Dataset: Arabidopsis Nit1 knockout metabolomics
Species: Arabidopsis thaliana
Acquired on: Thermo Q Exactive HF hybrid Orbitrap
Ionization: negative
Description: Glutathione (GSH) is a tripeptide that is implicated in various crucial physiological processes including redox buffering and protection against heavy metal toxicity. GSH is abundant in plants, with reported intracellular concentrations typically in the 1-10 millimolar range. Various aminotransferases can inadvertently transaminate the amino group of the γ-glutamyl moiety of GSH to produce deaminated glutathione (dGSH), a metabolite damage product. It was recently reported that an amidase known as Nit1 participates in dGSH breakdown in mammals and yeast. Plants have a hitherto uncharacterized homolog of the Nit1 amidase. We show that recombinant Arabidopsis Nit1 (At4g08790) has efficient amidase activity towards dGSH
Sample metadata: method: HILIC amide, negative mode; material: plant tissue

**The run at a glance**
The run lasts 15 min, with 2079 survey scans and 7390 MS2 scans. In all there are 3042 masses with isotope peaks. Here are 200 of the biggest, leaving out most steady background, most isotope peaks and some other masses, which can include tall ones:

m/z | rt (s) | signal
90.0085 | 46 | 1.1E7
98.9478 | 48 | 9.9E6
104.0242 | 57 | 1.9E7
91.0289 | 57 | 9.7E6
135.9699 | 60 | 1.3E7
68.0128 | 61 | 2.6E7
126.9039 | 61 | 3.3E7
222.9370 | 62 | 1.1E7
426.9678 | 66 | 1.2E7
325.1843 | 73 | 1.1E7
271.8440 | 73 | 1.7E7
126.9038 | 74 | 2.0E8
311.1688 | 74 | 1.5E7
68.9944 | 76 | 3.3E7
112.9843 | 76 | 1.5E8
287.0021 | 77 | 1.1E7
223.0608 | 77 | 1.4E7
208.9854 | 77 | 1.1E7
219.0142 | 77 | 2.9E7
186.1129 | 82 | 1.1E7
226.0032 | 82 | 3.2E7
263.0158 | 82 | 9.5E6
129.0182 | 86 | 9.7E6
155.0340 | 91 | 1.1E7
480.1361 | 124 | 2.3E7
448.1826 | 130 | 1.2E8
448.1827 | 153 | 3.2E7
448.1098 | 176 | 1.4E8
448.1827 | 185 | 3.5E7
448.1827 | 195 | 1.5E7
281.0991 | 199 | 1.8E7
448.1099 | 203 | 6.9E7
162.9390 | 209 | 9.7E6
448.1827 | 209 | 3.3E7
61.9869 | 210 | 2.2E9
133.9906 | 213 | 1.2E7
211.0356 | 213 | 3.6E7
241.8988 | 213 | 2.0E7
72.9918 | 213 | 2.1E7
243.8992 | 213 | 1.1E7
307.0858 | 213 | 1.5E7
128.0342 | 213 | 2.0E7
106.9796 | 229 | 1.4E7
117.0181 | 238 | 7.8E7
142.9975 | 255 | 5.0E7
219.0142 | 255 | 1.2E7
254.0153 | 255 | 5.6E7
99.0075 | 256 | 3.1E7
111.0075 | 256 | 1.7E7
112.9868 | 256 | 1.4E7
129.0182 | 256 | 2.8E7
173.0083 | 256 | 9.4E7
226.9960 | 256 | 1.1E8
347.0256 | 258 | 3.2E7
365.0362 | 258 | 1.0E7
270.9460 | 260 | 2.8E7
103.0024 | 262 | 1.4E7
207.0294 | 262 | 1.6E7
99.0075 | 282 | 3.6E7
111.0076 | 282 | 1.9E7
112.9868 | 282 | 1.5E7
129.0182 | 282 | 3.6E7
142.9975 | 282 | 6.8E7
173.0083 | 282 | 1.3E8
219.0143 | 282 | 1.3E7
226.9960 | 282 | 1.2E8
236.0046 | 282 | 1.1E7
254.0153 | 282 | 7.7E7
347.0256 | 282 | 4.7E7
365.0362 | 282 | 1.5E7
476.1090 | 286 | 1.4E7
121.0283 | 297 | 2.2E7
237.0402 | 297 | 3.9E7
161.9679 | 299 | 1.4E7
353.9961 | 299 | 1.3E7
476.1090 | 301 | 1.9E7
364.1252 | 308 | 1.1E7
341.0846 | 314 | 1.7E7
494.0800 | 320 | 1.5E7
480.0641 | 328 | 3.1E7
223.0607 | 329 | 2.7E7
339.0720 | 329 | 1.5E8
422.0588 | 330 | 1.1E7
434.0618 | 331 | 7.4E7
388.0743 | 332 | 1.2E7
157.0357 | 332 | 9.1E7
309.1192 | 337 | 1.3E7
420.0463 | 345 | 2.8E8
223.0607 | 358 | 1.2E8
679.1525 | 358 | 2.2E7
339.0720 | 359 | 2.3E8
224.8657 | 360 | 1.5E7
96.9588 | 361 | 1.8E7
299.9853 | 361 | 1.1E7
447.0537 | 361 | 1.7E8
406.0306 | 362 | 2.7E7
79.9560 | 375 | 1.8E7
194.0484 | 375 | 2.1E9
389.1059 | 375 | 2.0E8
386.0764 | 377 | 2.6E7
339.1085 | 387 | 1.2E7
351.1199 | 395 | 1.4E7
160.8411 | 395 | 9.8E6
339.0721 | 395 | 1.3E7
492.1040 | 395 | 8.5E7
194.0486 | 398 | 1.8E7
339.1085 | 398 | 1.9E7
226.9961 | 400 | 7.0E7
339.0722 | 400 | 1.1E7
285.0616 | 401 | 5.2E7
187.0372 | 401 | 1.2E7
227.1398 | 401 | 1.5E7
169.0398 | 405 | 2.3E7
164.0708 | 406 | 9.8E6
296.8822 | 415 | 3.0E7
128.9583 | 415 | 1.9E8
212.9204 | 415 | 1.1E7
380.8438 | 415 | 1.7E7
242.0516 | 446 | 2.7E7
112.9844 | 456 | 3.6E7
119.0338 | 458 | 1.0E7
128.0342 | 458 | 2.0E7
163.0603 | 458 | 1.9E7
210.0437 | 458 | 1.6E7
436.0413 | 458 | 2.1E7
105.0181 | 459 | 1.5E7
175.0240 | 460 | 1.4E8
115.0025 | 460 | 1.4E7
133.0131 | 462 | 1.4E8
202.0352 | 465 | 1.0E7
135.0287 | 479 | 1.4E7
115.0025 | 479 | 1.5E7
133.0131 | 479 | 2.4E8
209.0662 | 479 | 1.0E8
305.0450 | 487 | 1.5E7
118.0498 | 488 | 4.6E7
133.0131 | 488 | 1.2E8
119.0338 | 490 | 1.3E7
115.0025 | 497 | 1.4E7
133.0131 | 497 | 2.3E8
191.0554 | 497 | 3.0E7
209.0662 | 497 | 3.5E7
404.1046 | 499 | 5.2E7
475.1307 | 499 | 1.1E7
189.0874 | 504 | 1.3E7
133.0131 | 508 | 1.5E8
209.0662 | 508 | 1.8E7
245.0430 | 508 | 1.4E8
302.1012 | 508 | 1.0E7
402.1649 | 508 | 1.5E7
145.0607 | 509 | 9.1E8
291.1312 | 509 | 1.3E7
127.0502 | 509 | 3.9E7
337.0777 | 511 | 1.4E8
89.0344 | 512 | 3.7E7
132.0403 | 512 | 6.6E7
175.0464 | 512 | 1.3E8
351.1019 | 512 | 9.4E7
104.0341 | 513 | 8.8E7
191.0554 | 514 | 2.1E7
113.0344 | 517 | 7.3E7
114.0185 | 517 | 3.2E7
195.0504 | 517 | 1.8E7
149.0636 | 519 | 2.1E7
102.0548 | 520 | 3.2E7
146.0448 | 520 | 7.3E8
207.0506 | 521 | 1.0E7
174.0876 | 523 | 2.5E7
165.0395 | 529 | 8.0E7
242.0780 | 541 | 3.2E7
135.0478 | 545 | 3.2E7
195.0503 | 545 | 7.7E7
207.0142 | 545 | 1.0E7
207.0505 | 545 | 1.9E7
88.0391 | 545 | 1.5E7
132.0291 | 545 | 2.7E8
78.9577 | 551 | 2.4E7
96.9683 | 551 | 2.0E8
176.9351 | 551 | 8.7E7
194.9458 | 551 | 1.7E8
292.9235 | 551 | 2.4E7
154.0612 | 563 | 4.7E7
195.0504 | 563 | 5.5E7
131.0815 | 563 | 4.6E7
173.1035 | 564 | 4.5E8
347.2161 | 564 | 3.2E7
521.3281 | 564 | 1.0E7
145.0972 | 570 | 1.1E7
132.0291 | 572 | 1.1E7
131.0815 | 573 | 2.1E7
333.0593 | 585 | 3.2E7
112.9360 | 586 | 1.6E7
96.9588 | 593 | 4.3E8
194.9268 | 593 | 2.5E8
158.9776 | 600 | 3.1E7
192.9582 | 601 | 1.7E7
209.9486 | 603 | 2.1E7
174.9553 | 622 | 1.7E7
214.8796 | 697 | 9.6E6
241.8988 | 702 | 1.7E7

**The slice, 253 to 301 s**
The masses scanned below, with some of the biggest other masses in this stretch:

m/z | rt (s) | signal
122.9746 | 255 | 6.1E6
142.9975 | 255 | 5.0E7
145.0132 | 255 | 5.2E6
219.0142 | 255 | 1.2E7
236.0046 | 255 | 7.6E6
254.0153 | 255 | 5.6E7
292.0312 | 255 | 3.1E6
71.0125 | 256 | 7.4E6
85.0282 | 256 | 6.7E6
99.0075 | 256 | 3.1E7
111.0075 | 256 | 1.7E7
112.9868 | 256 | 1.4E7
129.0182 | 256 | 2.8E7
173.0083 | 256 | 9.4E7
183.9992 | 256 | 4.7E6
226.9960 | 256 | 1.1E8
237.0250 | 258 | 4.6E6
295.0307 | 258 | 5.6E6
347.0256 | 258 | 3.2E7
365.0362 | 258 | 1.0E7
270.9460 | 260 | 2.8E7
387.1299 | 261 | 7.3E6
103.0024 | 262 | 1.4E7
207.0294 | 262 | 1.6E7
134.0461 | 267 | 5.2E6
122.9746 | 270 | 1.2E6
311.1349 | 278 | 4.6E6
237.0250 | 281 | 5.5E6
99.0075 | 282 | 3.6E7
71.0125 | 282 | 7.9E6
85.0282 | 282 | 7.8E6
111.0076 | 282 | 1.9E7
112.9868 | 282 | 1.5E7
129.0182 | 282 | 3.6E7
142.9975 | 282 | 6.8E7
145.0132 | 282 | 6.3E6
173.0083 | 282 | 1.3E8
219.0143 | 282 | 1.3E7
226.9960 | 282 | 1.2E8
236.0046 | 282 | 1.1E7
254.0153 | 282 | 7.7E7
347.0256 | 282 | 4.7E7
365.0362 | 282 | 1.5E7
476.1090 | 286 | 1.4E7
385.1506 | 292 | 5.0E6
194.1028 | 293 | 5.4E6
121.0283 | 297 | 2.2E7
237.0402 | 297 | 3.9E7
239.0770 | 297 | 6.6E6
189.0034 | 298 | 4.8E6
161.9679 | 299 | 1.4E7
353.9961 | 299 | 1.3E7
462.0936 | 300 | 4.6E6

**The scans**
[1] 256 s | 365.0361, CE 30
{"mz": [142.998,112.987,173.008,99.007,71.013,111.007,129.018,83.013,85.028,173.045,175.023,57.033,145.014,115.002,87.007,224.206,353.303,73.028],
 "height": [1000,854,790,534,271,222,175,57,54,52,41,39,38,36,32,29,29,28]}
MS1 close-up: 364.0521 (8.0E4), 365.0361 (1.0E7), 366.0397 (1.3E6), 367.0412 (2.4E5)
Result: Ion formula C12H13O13-; adduct and structure open. Another ion of the same compound would help confirm this.
Peaks:
71.013 C3H3O2-
83.013 C4H3O2-
85.028 C4H5O2-
99.007 C4H3O3-
111.007 C5H3O3-
112.987 C4HO4-
129.018 C5H5O4-
142.998 C5H3O5-
173.008 C6H5O6-
173.045 C7H9O5-
175.023 C6H7O6-

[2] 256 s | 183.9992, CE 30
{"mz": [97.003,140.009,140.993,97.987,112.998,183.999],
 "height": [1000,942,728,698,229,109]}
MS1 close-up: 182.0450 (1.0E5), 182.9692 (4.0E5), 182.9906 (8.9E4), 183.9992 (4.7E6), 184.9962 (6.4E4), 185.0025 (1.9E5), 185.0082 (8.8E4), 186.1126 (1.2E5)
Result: Ion C5H2N3O5-, likely [M-H]- of C5H3N3O5; structure open.
Peaks:
97.003 C3HN2O2- (C2HNO3 lost)
97.987 C3NO3- (C2H2N2O2 lost)
112.998 C3HN2O3- (C2HNO2 lost)
140.009 C4H2N3O3- (CO2 lost)
140.993 C4HN2O4- (HNCO lost)
183.999 C5H2N3O5- precursor
Structure candidates for C5H3N3O5 [M-H]-, most likely first:
O=C=NC1(O)C(=O)NC(=O)NC1=O (in silico), p=0.07
O=C1NC(=O)C2(N1)OC(=O)NC2=O (in silico), p=0.03
something else, p=0.90

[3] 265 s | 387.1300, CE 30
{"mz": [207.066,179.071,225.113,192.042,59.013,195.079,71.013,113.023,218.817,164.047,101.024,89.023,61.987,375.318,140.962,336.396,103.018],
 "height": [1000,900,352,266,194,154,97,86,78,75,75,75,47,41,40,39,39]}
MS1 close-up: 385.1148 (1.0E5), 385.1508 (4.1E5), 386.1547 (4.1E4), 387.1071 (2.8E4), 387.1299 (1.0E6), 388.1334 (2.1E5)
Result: Ion C17H23O10-, likely [M-H]- of C17H24O10; structure open.
Peaks:
59.013 C2H3O2-
71.013 C3H3O2-
89.023 C3H5O3-
101.024 C4H5O3-
113.023 C5H5O3-
179.071 C10H11O3-
195.079 C14H11O-
207.066 C11H11O4-
225.113 C12H17O4-

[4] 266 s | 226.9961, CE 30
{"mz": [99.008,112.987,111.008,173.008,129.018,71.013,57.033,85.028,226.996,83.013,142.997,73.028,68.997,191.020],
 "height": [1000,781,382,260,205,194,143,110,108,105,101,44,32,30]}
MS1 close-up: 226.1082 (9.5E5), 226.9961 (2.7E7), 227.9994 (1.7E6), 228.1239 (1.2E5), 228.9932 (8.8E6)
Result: Ion C6H8ClO7-, likely [M-H]- of C6H9ClO7; structure open.
Peaks:
57.033 C3H5O-
71.013 C3H3O2-
73.028 C3H5O2-
83.013 C4H3O2-
85.028 C4H5O2-
99.008 C4H3O3-
111.008 C5H3O3-
112.987 C4HO4-
129.018 C5H5O4- (CH3ClO3 lost)
142.997 C5H3O5-
173.008 C6H5O6-
226.996 C6H8ClO7- precursor
Structure candidates, most likely first:
O=C1OC(C(O)CO)C2(O)OC12O as [M+Cl]-, p=0.08
5-[(1S)-1,2-dihydroxyethyl]-4-hydroperoxyoxolane-2,3-dione, O=C1OC(C(O)CO)C(OO)C1=O as [M+Cl]-, p=0.07
5-[(1S)-1,2-dihydroxyethyl]-3,3-dihydroxyoxolane-2,4-dione, O=C1OC(C(O)CO)C(=O)C1(O)O as [M+Cl]-, p=0.06
O=C(O)C(O)C(O)C(Cl)C(O)C(=O)O as [M-H]- (in silico), p=0.04
something else, p=0.75

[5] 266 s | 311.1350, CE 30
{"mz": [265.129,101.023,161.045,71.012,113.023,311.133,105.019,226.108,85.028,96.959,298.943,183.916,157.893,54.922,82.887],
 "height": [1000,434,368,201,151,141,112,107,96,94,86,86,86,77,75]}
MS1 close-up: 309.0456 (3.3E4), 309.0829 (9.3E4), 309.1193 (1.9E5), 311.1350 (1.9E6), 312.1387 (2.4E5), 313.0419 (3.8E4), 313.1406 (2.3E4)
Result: Ion formula probably C12H23O9-. A better scan would help confirm this.
Peaks:
71.012 C3H3O2-
85.028 C4H5O2-
101.023 C4H5O3-
105.019 C3H5O4-
113.023 C5H5O3-
161.045 C6H9O5-
311.133 C12H23O9- precursor

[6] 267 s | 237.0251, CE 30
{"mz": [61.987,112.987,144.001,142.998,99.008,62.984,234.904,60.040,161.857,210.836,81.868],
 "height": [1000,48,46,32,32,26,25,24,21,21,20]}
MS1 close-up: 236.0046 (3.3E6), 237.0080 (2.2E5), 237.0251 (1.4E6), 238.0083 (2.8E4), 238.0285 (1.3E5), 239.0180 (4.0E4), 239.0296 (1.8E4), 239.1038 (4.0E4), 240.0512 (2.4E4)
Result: Likely inorganic or metal-containing ion.

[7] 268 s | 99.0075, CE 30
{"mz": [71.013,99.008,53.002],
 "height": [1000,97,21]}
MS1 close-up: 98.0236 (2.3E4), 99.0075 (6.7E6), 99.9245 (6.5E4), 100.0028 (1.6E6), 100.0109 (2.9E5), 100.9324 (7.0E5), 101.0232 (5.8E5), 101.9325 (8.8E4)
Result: Elutes with scan 4, which has this ion among its fragments, so it may be a piece formed before the scan. From this scan alone: Mass differences fit CO to 71.013. Low-mass fragments fit 71.013 C3H3O2-. Formula: undetermined. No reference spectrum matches.

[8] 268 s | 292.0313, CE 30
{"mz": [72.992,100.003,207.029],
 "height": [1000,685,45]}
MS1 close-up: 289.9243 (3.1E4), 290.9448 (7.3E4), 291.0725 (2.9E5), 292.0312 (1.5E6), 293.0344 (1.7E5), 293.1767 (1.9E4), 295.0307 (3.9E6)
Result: Low-mass fragments fit 100.003 C3H2NO3-, 72.992 C2HO3-. Formula: undetermined. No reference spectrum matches.

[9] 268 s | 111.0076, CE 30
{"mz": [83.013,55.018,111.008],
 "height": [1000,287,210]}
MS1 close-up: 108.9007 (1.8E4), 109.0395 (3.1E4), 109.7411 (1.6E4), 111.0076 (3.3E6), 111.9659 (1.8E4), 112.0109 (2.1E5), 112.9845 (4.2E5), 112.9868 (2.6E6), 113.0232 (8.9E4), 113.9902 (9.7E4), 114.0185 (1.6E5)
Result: Comes out with scan 4, which has this ion among its fragments, so it may be a piece formed before the scan. Going by this scan only: Ion C5H3O3-, likely [M-H]- of C5H4O3; structure open. A better scan would help confirm this.
Peaks:
55.018 C3H3O- (C2O2 lost)
83.013 C4H3O2- (CO lost)
111.008 C5H3O3- precursor

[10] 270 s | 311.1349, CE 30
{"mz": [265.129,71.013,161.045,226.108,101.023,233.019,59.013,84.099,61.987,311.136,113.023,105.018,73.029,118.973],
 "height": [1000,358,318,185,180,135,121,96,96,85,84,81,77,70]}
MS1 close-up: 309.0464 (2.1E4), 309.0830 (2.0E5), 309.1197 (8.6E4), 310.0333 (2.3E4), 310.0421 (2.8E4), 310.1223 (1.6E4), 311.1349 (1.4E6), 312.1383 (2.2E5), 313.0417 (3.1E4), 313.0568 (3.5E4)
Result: Ion formula C12H23O9-; adduct and structure open.

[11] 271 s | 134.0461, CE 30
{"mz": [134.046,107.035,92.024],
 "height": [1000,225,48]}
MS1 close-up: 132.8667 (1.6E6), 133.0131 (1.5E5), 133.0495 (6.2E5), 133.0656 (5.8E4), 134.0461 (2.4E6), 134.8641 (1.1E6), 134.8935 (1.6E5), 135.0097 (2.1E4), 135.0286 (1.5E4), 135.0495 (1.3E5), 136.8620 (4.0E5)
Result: Ion C5H4N5-, likely [M-H]- of C5H5N5; structure open. A better scan would help confirm this.
Peaks:
92.024 C4H2N3- (CH2N2 lost)
107.035 C4H3N4- (HCN lost)
134.046 C5H4N5- precursor
Structure candidates for C5H5N5 [M-H]-, most likely first:
Adenine, Nc1nc[nH]c2ncnc1-2, p=0.29
1H-Pyrazolo[3,4-d]pyrimidin-4-amine, Nc1ncnc2[nH]ncc12, p=0.06
something else, p=0.65

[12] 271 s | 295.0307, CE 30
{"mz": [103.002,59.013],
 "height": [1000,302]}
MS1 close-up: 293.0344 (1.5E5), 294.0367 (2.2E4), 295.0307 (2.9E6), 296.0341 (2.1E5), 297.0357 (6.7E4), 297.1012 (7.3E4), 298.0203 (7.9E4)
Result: Ion formula probably C9H11O11-. A better scan would help confirm this.
Peaks:
59.013 C2H3O2-
103.002 C3H3O4-
Structure candidates for C9H12O11 [M-H]-, most likely first:
O=COC1OC(OC(C(=O)O)C(=O)O)C(O)C(O)C1O, p=0.17
O=C1OC(O)(CO)C(=O)OC(O)(CO)C(=O)OC1CO, p=0.07
something else, p=0.76

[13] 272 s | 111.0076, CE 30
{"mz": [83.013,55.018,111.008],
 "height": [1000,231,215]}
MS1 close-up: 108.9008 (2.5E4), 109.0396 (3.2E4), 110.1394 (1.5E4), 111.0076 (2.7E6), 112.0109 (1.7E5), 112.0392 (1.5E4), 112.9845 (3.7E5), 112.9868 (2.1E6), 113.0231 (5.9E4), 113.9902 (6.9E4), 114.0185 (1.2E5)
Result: Elutes with scan 4, which has this ion among its fragments, so it may be a piece broken off in the ion source. Without that clue: Ion C5H3O3-, likely [M-H]- of C5H4O3; structure open. A better scan would help confirm this.
Peaks:
55.018 C3H3O- (C2O2 lost)
83.013 C4H3O2- (CO lost)
111.008 C5H3O3- precursor

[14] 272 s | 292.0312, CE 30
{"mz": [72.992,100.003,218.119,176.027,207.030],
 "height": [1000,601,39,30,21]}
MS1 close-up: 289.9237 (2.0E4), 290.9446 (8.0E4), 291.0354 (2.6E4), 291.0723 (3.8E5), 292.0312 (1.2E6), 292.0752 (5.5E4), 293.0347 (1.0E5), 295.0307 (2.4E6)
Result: Low-mass fragments fit 100.003 C3H2NO3-, 72.992 C2HO3-. Tentative formulas, best first: C10H14NO5S2-, score 0.22. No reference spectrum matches.

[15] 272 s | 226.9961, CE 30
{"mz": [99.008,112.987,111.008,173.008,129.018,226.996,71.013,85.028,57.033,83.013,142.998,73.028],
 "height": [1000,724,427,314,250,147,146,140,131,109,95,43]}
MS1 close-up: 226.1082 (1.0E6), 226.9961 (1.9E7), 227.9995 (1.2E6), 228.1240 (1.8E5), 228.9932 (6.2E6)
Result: Ion C6H8ClO7-, likely [M-H]- of C6H9ClO7; structure open.
Peaks:
57.033 C3H5O-
71.013 C3H3O2-
73.028 C3H5O2-
83.013 C4H3O2-
85.028 C4H5O2-
99.008 C4H3O3-
111.008 C5H3O3-
112.987 C4HO4-
129.018 C5H5O4- (CH3ClO3 lost)
142.998 C5H3O5-
173.008 C6H5O6-
226.996 C6H8ClO7- precursor
Structure candidates, most likely first:
O=C1OC(C(O)CO)C2(O)OC12O as [M+Cl]-, p=0.08
5-[(1S)-1,2-dihydroxyethyl]-4-hydroperoxyoxolane-2,3-dione, O=C1OC(C(O)CO)C(OO)C1=O as [M+Cl]-, p=0.07
5-[(1S)-1,2-dihydroxyethyl]-3,3-dihydroxyoxolane-2,4-dione, O=C1OC(C(O)CO)C(=O)C1(O)O as [M+Cl]-, p=0.06
O=C(O)C(O)C(O)C(Cl)C(O)C(=O)O as [M-H]- (in silico), p=0.04
something else, p=0.75

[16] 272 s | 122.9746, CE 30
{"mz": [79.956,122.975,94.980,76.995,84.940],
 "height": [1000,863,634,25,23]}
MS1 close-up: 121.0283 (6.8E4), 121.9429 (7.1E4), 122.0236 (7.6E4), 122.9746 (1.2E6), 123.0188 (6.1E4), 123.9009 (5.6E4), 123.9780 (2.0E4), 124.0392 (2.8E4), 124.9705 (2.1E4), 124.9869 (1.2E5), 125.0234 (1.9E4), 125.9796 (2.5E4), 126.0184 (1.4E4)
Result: Likely inorganic or metal-containing ion.

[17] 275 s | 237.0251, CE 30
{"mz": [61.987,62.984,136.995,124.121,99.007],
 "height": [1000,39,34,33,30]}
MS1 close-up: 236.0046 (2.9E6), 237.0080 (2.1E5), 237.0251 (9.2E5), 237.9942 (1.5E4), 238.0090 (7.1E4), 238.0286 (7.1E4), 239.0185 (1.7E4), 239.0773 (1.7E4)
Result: Likely inorganic or metal-containing ion.

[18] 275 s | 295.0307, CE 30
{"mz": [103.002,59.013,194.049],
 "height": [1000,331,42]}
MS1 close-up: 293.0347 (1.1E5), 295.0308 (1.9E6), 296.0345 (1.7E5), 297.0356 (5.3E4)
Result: Ion formula probably C9H11O11-. A better scan would help confirm this.
Peaks:
59.013 C2H3O2-
103.002 C3H3O4-
Structure candidates for C9H12O11 [M-H]-, most likely first:
O=COC1OC(OC(C(=O)O)C(=O)O)C(O)C(O)C1O, p=0.17
O=C1OC(O)(CO)C(=O)OC(O)(CO)C(=O)OC1CO, p=0.07
something else, p=0.76

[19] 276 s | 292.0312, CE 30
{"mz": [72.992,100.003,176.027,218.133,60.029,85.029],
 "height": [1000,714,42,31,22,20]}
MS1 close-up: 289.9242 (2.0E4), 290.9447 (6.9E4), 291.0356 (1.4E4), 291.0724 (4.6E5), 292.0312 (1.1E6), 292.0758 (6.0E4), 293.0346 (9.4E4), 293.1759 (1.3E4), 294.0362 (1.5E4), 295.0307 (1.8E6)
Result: Likely magnesium adduct ion: MgC11H10NO7-.

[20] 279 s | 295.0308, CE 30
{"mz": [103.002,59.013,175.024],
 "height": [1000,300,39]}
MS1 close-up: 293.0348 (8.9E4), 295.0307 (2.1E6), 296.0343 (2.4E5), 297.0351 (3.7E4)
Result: Ion formula probably C9H11O11-. A better scan would help confirm this.
Peaks:
59.013 C2H3O2-
103.002 C3H3O4-
Structure candidates for C9H12O11 [M-H]-, most likely first:
O=COC1OC(OC(C(=O)O)C(=O)O)C(O)C(O)C1O, p=0.17
O=C1OC(O)(CO)C(=O)OC(O)(CO)C(=O)OC1CO, p=0.07
something else, p=0.76

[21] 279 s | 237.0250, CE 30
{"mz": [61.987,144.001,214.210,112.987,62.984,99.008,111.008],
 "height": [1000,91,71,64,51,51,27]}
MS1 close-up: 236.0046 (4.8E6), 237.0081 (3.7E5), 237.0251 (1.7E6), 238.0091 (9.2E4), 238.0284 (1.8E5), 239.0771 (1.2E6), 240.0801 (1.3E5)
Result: Likely inorganic or metal-containing ion.

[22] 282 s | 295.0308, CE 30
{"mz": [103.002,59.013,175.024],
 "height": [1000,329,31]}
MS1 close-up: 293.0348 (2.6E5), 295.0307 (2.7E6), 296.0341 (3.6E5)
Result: Ion formula probably C9H11O11-. A better scan would help confirm this.
Peaks:
59.013 C2H3O2-
103.002 C3H3O4-
Structure candidates for C9H12O11 [M-H]-, most likely first:
O=COC1OC(OC(C(=O)O)C(=O)O)C(O)C(O)C1O, p=0.17
O=C1OC(O)(CO)C(=O)OC(O)(CO)C(=O)OC1CO, p=0.07
something else, p=0.76

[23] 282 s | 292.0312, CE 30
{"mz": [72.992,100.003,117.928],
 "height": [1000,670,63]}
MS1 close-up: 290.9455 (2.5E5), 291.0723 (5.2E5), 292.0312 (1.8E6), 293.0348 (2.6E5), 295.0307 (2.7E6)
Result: Tentative formulas, best first: C9H10NO10-, score 0.79. The first would be C9H11NO10 as [M-H]-. If C9H10NO10-: fragments: 100.003 C3H2NO3-, 72.992 C2HO3-. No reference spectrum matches.

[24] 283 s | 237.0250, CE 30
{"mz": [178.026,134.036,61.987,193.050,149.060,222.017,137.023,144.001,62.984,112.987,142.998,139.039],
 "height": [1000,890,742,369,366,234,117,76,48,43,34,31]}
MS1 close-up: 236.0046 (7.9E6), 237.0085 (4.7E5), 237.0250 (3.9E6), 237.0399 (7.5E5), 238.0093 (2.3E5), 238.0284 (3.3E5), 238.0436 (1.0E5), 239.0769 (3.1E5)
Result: Ion formula C7H9O9-; adduct and structure open. Another ion of the same compound would help confirm this. Much of the strong signal is not assigned to this ion.

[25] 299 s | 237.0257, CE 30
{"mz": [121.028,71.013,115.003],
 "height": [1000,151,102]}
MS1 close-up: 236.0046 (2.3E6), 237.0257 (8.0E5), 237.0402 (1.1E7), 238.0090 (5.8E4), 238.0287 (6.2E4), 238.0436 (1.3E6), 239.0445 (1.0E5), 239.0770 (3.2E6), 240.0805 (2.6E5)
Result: Ion formula C7H9O9-; adduct and structure open. Another ion of the same compound would help confirm this. The spectrum may be mixed.

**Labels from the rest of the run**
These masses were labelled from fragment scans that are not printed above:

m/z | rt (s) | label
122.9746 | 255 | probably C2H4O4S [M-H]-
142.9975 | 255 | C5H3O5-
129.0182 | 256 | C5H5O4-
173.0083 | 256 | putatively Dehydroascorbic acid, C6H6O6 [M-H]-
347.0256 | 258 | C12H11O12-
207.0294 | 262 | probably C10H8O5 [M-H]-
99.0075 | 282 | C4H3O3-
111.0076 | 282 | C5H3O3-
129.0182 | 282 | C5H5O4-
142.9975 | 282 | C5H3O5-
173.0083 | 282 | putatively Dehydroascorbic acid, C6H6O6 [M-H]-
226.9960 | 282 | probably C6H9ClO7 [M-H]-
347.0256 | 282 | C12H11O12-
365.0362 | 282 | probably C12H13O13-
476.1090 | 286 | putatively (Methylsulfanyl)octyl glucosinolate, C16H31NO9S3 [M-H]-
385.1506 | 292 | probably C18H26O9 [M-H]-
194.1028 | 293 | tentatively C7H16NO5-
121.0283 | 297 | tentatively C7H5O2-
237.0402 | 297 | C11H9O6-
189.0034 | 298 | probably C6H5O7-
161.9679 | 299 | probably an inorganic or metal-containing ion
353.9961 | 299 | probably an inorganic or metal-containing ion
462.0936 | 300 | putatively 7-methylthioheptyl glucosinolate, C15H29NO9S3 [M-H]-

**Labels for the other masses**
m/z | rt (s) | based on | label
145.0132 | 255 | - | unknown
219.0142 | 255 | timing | probably [M+HCOO]- of the molecule that gives 173.0083 (putatively Dehydroascorbic acid)
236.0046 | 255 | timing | probably [M+NO3]- of the molecule that gives 173.0083 (putatively Dehydroascorbic acid)
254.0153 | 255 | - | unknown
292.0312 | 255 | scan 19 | probably a magnesium adduct ion
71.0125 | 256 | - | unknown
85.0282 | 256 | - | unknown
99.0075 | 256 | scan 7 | unknown
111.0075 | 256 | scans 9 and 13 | probably C5H4O3 [M-H]-
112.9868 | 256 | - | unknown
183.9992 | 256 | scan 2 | probably C5H3N3O5 [M-H]-
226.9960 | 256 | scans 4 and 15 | probably C6H9ClO7 [M-H]-
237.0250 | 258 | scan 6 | probably an inorganic or metal-containing ion
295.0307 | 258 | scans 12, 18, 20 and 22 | tentatively C9H11O11-
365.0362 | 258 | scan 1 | probably C12H13O13-
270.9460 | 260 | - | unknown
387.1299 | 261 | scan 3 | probably C17H24O10 [M-H]-
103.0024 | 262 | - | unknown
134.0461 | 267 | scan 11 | probably C5H5N5 [M-H]-
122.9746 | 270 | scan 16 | probably an inorganic or metal-containing ion
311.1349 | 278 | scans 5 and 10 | tentatively C12H23O9-
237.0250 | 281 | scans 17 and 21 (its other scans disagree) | probably an inorganic or metal-containing ion
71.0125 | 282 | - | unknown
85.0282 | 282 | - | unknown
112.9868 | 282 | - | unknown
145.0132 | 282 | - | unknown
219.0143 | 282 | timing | probably [M+HCOO]- of the molecule that gives 173.0083 (putatively Dehydroascorbic acid)
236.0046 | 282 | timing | probably [M+NO3]- of the molecule that gives 173.0083 (putatively Dehydroascorbic acid)
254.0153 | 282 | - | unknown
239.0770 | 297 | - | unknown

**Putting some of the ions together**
- At 256 s, 3 masses probably come from one molecule, putatively Dehydroascorbic acid (C6H6O6): 173.0083 [M-H]-, 219.0142 [M+HCOO]- and 236.0046 [M+NO3]-.
- At 282 s, 3 masses probably come from one molecule, putatively Dehydroascorbic acid (C6H6O6): 173.0083 [M-H]-, 219.0143 [M+HCOO]- and 236.0046 [M+NO3]-.